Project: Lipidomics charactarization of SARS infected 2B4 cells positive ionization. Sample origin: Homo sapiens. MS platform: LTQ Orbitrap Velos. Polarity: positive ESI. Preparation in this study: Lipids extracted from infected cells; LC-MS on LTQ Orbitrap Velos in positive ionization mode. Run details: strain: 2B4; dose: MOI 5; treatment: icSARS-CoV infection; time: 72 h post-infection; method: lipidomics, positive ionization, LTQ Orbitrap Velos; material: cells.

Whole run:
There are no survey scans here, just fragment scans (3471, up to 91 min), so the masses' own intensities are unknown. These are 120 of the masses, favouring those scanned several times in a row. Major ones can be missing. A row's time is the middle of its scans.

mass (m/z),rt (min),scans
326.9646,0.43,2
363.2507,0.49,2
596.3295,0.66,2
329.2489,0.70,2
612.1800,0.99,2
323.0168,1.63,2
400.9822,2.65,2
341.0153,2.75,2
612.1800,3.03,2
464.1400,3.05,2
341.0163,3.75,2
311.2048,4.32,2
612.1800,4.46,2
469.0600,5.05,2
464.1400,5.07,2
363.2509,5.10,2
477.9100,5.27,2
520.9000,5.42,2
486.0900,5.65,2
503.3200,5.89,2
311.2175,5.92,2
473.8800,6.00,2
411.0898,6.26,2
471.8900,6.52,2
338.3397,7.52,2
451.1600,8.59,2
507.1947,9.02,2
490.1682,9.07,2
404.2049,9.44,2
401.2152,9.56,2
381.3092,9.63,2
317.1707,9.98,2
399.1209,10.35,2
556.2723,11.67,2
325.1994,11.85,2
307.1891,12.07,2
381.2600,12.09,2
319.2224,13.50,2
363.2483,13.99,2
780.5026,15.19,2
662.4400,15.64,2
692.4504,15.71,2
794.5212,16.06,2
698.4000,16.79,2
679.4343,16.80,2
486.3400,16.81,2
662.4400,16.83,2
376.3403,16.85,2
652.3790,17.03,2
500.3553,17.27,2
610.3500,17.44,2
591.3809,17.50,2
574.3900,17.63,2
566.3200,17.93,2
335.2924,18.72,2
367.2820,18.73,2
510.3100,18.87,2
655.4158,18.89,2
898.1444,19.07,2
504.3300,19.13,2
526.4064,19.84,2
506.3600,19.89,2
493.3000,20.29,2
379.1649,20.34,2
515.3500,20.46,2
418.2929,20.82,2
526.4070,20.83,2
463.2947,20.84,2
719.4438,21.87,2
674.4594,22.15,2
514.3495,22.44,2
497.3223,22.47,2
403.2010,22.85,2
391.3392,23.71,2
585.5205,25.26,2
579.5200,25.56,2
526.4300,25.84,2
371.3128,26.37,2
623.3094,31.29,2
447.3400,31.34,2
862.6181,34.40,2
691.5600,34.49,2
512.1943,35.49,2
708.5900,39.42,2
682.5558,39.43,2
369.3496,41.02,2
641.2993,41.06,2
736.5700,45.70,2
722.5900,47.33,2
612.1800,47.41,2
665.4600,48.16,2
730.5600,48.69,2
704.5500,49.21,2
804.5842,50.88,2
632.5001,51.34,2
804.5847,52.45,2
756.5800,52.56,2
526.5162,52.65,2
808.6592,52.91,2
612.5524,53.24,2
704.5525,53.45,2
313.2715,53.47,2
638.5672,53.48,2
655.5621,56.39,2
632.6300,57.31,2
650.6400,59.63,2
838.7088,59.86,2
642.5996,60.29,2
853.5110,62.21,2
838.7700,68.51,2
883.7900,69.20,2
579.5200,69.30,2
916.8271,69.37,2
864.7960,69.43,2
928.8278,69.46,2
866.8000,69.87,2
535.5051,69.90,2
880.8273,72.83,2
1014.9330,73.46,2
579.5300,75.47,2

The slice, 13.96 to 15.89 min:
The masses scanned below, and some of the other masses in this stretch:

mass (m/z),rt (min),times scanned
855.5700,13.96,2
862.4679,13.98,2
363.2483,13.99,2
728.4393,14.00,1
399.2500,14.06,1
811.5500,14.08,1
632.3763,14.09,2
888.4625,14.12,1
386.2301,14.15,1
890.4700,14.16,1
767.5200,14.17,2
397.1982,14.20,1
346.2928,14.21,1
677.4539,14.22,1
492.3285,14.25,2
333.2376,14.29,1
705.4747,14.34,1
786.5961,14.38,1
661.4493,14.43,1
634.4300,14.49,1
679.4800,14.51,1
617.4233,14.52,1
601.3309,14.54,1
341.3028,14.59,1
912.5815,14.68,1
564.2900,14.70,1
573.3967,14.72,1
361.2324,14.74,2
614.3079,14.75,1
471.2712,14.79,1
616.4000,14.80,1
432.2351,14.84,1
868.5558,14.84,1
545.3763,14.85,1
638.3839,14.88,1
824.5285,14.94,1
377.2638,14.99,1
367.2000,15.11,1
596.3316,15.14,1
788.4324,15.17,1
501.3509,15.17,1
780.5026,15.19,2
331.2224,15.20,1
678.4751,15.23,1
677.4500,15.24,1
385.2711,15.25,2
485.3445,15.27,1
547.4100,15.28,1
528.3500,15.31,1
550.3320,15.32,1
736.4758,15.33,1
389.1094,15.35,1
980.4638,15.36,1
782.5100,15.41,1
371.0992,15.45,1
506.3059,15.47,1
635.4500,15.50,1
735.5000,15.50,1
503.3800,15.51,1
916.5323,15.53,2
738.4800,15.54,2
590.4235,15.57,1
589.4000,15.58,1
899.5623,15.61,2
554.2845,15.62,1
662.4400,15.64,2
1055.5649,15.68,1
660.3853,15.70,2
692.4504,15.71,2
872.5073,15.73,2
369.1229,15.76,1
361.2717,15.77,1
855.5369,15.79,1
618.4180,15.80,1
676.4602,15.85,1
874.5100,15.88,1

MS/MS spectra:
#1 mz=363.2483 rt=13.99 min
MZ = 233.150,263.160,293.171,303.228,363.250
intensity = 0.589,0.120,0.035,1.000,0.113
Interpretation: Precursor loses C2H4O2 to 303.228. Tentative formulas, best first: C20H36NaO4+ 0.23; C20H34F3O2+ 0.18. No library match.

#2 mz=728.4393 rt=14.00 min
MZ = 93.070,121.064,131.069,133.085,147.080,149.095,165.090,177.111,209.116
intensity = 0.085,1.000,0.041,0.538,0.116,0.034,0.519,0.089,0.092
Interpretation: Tentatively OCCOCCOCCOCCOCCOCCOCCOCCOCCOCCOCCOCCOCCOCCOc1ccccc1 (C34H62O15, [M+NH4]+). Confidence 0.53.
Candidates for C34H62O15 [M+NH4]+, with the chance of each:
- OCCOCCOCCOCCOCCOCCOCCOCCOCCOCCOCCOCCOCCOCCOc1ccccc1: 53%
- other: 47%
Peak assignments:
- m/z 209.116 C12H17O3+
- m/z 177.111 C8H17O4+
- m/z 165.090 C10H13O2+
- m/z 147.080 C10H11O+
- m/z 133.085 C6H13O3+
- m/z 131.069 C6H11O3+
- m/z 121.064 C8H9O+
- m/z 93.070 C7H9+

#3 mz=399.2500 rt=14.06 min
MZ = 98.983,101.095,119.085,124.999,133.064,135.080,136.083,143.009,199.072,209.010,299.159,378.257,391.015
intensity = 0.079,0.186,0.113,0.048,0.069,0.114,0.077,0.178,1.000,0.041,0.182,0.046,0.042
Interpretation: [M+H]+ of C18H39O7P, probably Tri(butoxyethyl)phosphate, CCCCOCCOP(=O)(OCCOCCCC)OCCOCCCC. Confidence 0.75. Likely class: Organic phosphoric acids and derivatives.
Candidates for C18H39O7P [M+H]+, with the chance of each:
- Tri(butoxyethyl)phosphate, CCCCOCCOP(=O)(OCCOCCCC)OCCOCCCC: 75%
- other: 25%
Peak assignments:
- m/z 299.159 C12H28O6P+ (*OP(=O)(OCCOCCCC)OCCOCCCC)
- m/z 199.072 C6H16O5P+
- m/z 143.009 C2H8O5P+
- m/z 135.080 C9H11O+
- m/z 133.064 C9H9O+
- m/z 124.999 C2H6O4P+
- m/z 119.085 C9H11+
- m/z 101.095 C6H13O+ (*CCOCCCC)
- m/z 98.983 H4O4P+

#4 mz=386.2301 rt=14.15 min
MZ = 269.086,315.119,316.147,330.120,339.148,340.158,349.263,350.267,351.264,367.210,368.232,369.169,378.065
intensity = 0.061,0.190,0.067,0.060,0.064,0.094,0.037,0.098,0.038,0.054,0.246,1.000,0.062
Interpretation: Ion formula probably C23H32NO4+. This scan alone may not settle the call. Some main peaks are unassigned, so the spectrum may be mixed.

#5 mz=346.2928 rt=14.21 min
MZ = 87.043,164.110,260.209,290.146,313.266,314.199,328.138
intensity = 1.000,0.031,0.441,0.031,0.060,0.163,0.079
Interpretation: Ion formula probably C19H40NO4+. This scan alone may not settle the call.

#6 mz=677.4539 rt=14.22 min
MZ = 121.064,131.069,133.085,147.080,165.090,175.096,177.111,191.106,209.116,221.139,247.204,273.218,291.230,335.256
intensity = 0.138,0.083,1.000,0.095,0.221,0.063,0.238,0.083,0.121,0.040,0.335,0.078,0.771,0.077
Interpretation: Small ions: 133.085 C6H13O3+. Possible markers: 133.085 (polyethylene glycol unit). Tentative formulas, best first: C34H65N2O11+ 0.37; C37H66NaO9+ 0.10. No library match.

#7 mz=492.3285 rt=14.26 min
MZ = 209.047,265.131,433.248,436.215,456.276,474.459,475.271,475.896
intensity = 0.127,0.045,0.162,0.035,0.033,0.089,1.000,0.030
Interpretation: Composition C28H46NO6+; not identified further. This scan alone may not settle the call. Some main peaks are unassigned, so the spectrum may be mixed.

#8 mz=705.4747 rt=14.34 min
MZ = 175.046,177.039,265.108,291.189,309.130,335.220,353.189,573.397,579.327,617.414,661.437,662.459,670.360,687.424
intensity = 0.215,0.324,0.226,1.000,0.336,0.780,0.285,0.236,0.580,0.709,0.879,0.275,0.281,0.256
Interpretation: Ion formula probably C37H69O12+. This scan alone may not settle the call. Some main peaks are unassigned, so the spectrum may be mixed.

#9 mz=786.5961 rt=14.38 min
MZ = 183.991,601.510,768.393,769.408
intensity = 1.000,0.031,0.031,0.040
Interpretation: Ion C44H85NO8P+, likely [M+NH4]+ of C44H81O8P; structure open. Confidence 0.74. Likely class: Glycerophospholipids.
Peak assignments:
- m/z 183.991 C7H5O4P+•

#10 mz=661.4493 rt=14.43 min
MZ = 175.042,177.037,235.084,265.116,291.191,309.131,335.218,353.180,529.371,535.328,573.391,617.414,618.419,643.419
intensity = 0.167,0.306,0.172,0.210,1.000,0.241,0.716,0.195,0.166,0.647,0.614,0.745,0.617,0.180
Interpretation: Ion formula probably C35H65O11+. This scan alone may not settle the call. Some main peaks are unassigned, so the spectrum may be mixed.

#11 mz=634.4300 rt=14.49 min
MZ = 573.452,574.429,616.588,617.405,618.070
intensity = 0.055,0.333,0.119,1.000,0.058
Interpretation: Precursor loses NH3 to 617.405. Tentative formulas, best first: C33H64NO8S+ 0.21. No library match.

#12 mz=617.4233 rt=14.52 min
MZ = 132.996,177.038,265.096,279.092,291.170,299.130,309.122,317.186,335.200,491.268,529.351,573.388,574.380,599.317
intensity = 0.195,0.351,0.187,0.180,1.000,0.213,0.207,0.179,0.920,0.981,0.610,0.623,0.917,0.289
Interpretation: Composition C33H61O10+; not identified further. This scan alone may not settle the call. Some main peaks are unassigned, so the spectrum may be mixed.

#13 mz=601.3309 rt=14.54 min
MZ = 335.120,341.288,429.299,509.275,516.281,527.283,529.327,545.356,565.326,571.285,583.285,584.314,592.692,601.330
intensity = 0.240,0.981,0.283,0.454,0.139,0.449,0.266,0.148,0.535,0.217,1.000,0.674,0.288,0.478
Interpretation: Ion formula probably C27H54O12P+. This scan alone may not settle the call.

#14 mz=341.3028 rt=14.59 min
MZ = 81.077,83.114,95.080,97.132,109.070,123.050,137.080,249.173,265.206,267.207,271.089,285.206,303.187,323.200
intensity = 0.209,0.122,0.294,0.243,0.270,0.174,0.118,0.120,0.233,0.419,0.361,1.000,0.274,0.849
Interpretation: Composition C21H41O3+; not identified further. This scan alone may not settle the call. Some main peaks are unassigned, so the spectrum may be mixed.

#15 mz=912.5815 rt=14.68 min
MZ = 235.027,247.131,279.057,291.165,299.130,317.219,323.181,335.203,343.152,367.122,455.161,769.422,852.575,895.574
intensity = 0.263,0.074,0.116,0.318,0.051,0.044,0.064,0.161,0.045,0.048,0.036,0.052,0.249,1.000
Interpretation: Ion formula probably C45H86NO17+. This scan alone may not settle the call.

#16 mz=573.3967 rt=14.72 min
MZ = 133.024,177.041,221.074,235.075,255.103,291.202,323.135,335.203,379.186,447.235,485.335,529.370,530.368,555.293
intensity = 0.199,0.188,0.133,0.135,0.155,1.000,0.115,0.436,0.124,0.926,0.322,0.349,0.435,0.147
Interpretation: Ion formula probably C31H57O9+. This scan alone may not settle the call. Some main peaks are unassigned, so the spectrum may be mixed.

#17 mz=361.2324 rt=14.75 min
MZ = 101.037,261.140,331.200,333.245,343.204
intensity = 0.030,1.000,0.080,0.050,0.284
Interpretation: Ion formula probably C20H34NaO4+. Another ion of the same compound would help confirm this. Some main peaks are unassigned, so the spectrum may be mixed.

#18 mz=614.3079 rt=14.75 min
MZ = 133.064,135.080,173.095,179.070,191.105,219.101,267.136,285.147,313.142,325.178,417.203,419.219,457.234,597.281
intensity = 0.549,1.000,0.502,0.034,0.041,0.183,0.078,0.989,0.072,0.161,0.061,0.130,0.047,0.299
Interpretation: Tentatively CC(C)(c1ccc(OCC(O)COc2ccc(Cc3ccc(OCC4CO4)cc3)cc2)cc1)c1ccc(OCC2CO2)cc1 or a related isomer (C37H40O7, [M+NH4]+). Confidence 0.51.
Peak assignments:
- m/z 597.281 C37H41O7+ loss of NH3
- m/z 457.234 C30H33O4+ loss of C7H11NO3
- m/z 419.219 C27H31O4+ loss of C10H13NO3
- m/z 417.203 C27H29O4+ loss of C10H15NO3
- m/z 325.178 C21H25O3+
- m/z 313.142 C19H21O4+
- m/z 285.147 C18H21O3+
- m/z 267.136 C18H19O2+
- m/z 219.101 C13H15O3+
- m/z 191.105 C12H15O2+
- m/z 173.095 C12H13O+
- m/z 135.080 C9H11O+
- m/z 133.064 C9H9O+

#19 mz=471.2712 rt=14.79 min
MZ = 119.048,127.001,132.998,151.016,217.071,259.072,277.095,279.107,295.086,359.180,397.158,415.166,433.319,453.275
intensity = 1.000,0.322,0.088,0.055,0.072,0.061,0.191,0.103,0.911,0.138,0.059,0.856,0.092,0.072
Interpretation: Ion formula probably C28H39O6+. This scan alone may not settle the call. Some main peaks are unassigned, so the spectrum may be mixed.

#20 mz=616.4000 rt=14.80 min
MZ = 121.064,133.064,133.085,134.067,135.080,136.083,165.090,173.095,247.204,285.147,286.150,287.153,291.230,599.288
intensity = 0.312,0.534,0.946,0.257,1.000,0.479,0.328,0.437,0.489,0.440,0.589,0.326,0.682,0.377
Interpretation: Small ions: 135.080 C9H11O+, 133.085 C6H13O3+, 121.064 C8H9O+. Possible markers: 133.085 (polyethylene glycol unit). Formula: undetermined. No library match.

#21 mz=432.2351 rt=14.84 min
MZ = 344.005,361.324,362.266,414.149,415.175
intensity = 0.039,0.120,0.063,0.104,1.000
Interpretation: Ion formula probably C24H34NO6+. This scan alone may not settle the call. Some main peaks are unassigned, so the spectrum may be mixed.

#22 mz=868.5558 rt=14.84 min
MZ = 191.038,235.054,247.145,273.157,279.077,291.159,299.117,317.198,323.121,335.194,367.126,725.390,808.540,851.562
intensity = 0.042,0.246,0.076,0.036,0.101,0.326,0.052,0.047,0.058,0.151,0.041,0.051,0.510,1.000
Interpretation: Ion formula probably C43H82NO16+. This scan alone may not settle the call.

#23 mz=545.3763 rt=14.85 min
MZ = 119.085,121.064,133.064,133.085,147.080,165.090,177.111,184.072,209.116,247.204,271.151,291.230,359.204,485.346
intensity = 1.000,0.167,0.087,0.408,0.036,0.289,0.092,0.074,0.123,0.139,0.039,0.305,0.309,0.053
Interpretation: Ion C28H53N2O8+, likely [M+NH4]+ of C28H49NO8; structure open. Confidence 0.90.
Candidates for C28H49NO8 [M+NH4]+, with the chance of each:
- CCCCCCCCCc1ccc(OCCOCCOCCOCCOCCOCCOC(N)=O)cc1 (in silico): 16%
- other: 84%
Peak assignments:
- m/z 485.346 C27H49O7+ loss of CH4N2O
- m/z 359.204 C18H31O7+ loss of C10H22N2O
- m/z 291.230 C19H31O2+
- m/z 247.204 C17H27O+
- m/z 209.116 C12H17O3+
- m/z 165.090 C10H13O2+
- m/z 133.064 C9H9O+
- m/z 121.064 C8H9O+
- m/z 119.085 C9H11+

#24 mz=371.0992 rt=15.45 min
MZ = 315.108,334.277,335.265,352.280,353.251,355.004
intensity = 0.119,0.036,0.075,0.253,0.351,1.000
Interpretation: Likely siloxane background ion. This scan alone may not settle the call. Confidence 0.93.

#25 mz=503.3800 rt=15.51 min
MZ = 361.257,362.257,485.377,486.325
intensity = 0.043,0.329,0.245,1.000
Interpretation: Ion formula probably C30H51N2O4+. This scan alone may not settle the call. Some main peaks are unassigned, so the spectrum may be mixed.

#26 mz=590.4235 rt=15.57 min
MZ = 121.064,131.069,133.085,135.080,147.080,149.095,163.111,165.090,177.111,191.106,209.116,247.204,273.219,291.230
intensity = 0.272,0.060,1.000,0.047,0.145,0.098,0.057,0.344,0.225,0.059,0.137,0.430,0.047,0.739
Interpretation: Tentatively CCCCCCCCCc1ccc(OCCOCCOCCOCCOCCOCCOCCOCCO)cc1 or a related isomer (C31H56O9, [M+NH4]+). Confidence 0.52.
Candidates for C31H56O9 [M+NH4]+, with the chance of each:
- CCCCCCCCCc1ccc(OCCOCCOCCOCCOCCOCCOCCOCCO)cc1: 26%
- CCCCCCC(C)(C)c1ccc(OCCOCCOCCOCCOCCOCCOCCOCCO)cc1: 6%
- CCC(C)CCC(CC)c1ccc(OCCOCCOCCOCCOCCOCCOCCOCCO)cc1: 4%
- CCCCC(CCCC)c1ccc(OCCOCCOCCOCCOCCOCCOCCOCCO)cc1: 4%
- CCCCCC(C)(CC)c1ccc(OCCOCCOCCOCCOCCOCCOCCOCCO)cc1: 3%
- other: 57%
Peak assignments:
- m/z 291.230 C19H31O2+
- m/z 273.219 C19H29O+
- m/z 247.204 C17H27O+
- m/z 209.116 C12H17O3+
- m/z 191.106 C12H15O2+
- m/z 165.090 C10H13O2+
- m/z 163.111 C11H15O+
- m/z 149.095 C10H13O+
- m/z 147.080 C10H11O+
- m/z 135.080 C9H11O+
- m/z 131.069 C6H11O3+
- m/z 121.064 C8H9O+

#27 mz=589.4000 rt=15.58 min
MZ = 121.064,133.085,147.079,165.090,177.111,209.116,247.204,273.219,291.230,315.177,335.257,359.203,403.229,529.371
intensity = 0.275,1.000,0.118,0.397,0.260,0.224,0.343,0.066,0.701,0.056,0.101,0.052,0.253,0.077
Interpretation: Ion C30H57N2O9+, likely [M+NH4]+ of C30H53NO9; structure open. Confidence 0.80.
Candidates for C30H53NO9 [M+NH4]+, with the chance of each:
- CCCCCCCCCc1ccc(OCCOCCOCCOCCOCCOCCOCCOC(N)=O)cc1 (in silico): 11%
- other: 89%
Peak assignments:
- m/z 529.371 C29H53O8+ loss of CH4N2O
- m/z 403.229 C20H35O8+ loss of C10H22N2O
- m/z 335.257 C21H35O3+
- m/z 315.177 C16H27O6+
- m/z 291.230 C19H31O2+
- m/z 273.219 C19H29O+
- m/z 247.204 C17H27O+
- m/z 209.116 C12H17O3+
- m/z 177.111 C8H17O4+
- m/z 165.090 C10H13O2+
- m/z 147.079 C10H11O+
- m/z 133.085 C6H13O3+
- m/z 121.064 C8H9O+

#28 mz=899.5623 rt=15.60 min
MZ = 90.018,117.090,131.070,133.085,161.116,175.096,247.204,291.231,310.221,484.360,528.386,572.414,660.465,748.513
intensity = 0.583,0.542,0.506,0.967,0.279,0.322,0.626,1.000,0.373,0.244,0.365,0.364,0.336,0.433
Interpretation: Small ions: 161.116 C8H17O3+, 133.085 C6H13O3+, 131.070 C6H11O3+, 117.090 C6H13O2+. Possible markers: 133.085 (polyethylene glycol unit). Formula: undetermined. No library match.

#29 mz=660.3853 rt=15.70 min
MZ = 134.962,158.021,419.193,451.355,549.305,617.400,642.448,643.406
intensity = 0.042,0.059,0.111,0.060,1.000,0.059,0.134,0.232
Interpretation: Composition C40H54NO7+; not identified further. This scan alone may not settle the call. Confidence 0.97.
Peak assignments:
- m/z 549.305 C33H43NO6+•
- m/z 451.355 C31H47O2+
- m/z 419.193 C22H29NO7+•

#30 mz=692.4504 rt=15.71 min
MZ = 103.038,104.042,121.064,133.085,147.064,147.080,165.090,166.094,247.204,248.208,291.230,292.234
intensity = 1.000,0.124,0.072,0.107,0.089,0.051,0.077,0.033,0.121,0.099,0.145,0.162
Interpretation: Small ions: 133.085 C6H13O3+, 121.064 C8H9O+, 103.038 C4H7O3+. Formula: undetermined. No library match.

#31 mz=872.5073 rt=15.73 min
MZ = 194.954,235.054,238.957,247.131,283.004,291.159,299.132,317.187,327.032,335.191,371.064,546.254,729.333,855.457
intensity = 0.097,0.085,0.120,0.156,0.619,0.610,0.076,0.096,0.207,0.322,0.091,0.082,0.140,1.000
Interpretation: Ion formula probably C48H74NO13+. This scan alone may not settle the call.

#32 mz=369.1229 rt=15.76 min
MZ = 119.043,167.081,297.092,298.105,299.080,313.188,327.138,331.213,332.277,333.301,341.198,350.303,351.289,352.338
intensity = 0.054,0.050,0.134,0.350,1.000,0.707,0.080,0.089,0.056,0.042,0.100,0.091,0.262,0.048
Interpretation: Composition C21H22O4P+; not identified further. This scan alone may not settle the call.

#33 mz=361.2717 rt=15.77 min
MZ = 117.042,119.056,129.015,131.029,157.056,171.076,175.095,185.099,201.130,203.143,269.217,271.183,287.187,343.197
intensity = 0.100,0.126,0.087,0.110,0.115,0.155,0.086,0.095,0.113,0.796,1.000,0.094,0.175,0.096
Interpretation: Ion formula probably C23H37O3+. Some main peaks are unassigned, so the spectrum may be mixed.

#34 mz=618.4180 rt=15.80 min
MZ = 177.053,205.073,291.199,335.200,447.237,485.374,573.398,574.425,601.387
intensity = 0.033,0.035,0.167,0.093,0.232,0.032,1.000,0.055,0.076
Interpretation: Tentatively CCCCCCCCCc1ccc(OCCOCCOCCOCCOCCOCCOCCOCCC(=O)O)cc1 (C32H56O10, [M+NH4]+). This scan alone may not settle the call. Confidence 0.56.
Candidates for C32H56O10 [M+NH4]+, with the chance of each:
- CCCCCCCCCc1ccc(OCCOCCOCCOCCOCCOCCOCCOCCC(=O)O)cc1: 56%
- other: 44%
Peak assignments:
- m/z 573.398 C31H57O9+ loss of CH3NO

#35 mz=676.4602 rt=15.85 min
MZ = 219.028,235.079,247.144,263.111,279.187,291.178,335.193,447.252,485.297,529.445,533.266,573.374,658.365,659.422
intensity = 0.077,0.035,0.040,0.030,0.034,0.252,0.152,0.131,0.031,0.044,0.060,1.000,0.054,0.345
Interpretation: Ion C35H66NO11+, likely [M+NH4]+ of C35H62O11; structure open. This scan alone may not settle the call. Confidence 0.84.
Candidates for C35H62O11 [M+NH4]+, with the chance of each:
- CCCCCCCCCc1ccc(OCCOCCOCCOCCOCCOCCOCCOCCOCCC(=O)OC)cc1: 27%
- CCCCCCCCCc1ccc(OCCOCCOCCOCCOCCOCCOCCOCCOCCOC(C)=O)cc1: 13%
- CCCCCCCCCc1ccc(OCCOCCOCCOCCOCCOCCOCCOCCOCCOCC=O)cc1: 4%
- other: 56%
Peak assignments:
- m/z 573.374 C34H53O7+
- m/z 291.178 C14H27O6+
- m/z 219.028 C11H7O5+

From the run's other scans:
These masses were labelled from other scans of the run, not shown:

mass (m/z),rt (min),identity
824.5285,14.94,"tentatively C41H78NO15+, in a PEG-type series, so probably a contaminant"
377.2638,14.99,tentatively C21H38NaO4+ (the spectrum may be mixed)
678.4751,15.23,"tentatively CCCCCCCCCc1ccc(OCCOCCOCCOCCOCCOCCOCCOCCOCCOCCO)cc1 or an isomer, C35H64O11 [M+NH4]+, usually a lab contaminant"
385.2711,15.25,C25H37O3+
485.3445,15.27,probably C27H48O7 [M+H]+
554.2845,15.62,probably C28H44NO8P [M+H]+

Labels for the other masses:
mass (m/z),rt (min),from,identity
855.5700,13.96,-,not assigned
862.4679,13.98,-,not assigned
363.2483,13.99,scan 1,not assigned
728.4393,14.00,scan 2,"tentatively OCCOCCOCCOCCOCCOCCOCCOCCOCCOCCOCCOCCOCCOCCOc1ccccc1, C34H62O15 [M+NH4]+, usually a lab contaminant"
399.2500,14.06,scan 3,"likely Tri(butoxyethyl)phosphate, C18H39O7P [M+H]+, usually a lab contaminant"
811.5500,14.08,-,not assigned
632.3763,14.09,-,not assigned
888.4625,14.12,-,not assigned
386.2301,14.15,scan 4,tentatively C23H32NO4+ (the spectrum may be mixed)
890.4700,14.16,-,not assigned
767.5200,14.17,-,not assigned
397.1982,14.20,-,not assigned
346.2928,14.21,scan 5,tentatively C19H40NO4+
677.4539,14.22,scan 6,not assigned
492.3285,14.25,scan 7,probably C28H46NO6+ (the spectrum may be mixed)
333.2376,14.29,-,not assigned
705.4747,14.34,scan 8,tentatively C37H69O12+ (the spectrum may be mixed)
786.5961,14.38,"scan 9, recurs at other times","probably C44H81O8P [M+NH4]+ (perhaps background, or a peak's tail)"
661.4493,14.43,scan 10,tentatively C35H65O11+ (the spectrum may be mixed)
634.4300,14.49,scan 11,not assigned
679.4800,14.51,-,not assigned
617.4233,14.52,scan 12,probably C33H61O10+ (the spectrum may be mixed)
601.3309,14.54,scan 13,tentatively C27H54O12P+
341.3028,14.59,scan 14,probably C21H41O3+ (the spectrum may be mixed)
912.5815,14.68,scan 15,"tentatively C45H86NO17+, in a PEG-type series, so probably a contaminant"
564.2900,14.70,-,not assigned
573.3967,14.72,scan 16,tentatively C31H57O9+ (the spectrum may be mixed)
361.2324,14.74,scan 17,tentatively C20H34NaO4+ (the spectrum may be mixed)
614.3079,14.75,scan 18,"tentatively CC(C)(c1ccc(OCC(O)COc2ccc(Cc3ccc(OCC4CO4)cc3)cc2)cc1)c1ccc(OCC2CO2)cc1 or an isomer, C37H40O7 [M+NH4]+"
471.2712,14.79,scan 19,tentatively C28H39O6+ (the spectrum may be mixed)
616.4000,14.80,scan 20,not assigned
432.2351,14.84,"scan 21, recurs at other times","tentatively C24H34NO6+ (the spectrum may be mixed) (perhaps background, or a peak's tail)"
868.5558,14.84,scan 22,"tentatively C43H82NO16+, in a PEG-type series, so probably a contaminant"
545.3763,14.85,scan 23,probably C28H49NO8 [M+NH4]+
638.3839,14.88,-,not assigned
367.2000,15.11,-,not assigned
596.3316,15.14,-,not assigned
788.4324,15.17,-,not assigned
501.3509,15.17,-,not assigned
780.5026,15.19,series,"likely a PEG-type polymer or detergent, in a series with steps of C2H4O"
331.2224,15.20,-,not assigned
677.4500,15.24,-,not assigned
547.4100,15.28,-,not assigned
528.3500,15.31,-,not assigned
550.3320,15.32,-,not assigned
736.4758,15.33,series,"likely a PEG-type polymer or detergent, in a series with steps of C2H4O"
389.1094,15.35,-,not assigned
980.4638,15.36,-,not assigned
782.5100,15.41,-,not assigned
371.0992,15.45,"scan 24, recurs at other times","probably a siloxane background ion (perhaps background, or a peak's tail)"
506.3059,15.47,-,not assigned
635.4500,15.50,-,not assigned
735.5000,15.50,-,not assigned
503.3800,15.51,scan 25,tentatively C30H51N2O4+ (the spectrum may be mixed)
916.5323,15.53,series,"likely a PEG-type polymer or detergent, in a series with steps of C2H4O"
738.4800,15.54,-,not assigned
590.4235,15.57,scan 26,"tentatively CCCCCCCCCc1ccc(OCCOCCOCCOCCOCCOCCOCCOCCO)cc1 or an isomer, C31H56O9 [M+NH4]+, usually a lab contaminant"
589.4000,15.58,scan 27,probably C30H53NO9 [M+NH4]+
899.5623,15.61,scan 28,not assigned
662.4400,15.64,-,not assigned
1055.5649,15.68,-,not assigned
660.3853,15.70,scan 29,probably C40H54NO7+
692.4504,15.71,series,"likely a PEG-type polymer or detergent, in a series with steps of C2H4O"
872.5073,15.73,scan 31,"tentatively C48H74NO13+, in a PEG-type series, so probably a contaminant"
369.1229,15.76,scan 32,probably C21H22O4P+
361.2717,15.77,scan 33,tentatively C23H37O3+ (the spectrum may be mixed)
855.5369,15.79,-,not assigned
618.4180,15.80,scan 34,"tentatively CCCCCCCCCc1ccc(OCCOCCOCCOCCOCCOCCOCCOCCC(=O)O)cc1, C32H56O10 [M+NH4]+, usually a lab contaminant"
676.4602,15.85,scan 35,probably C35H62O11 [M+NH4]+
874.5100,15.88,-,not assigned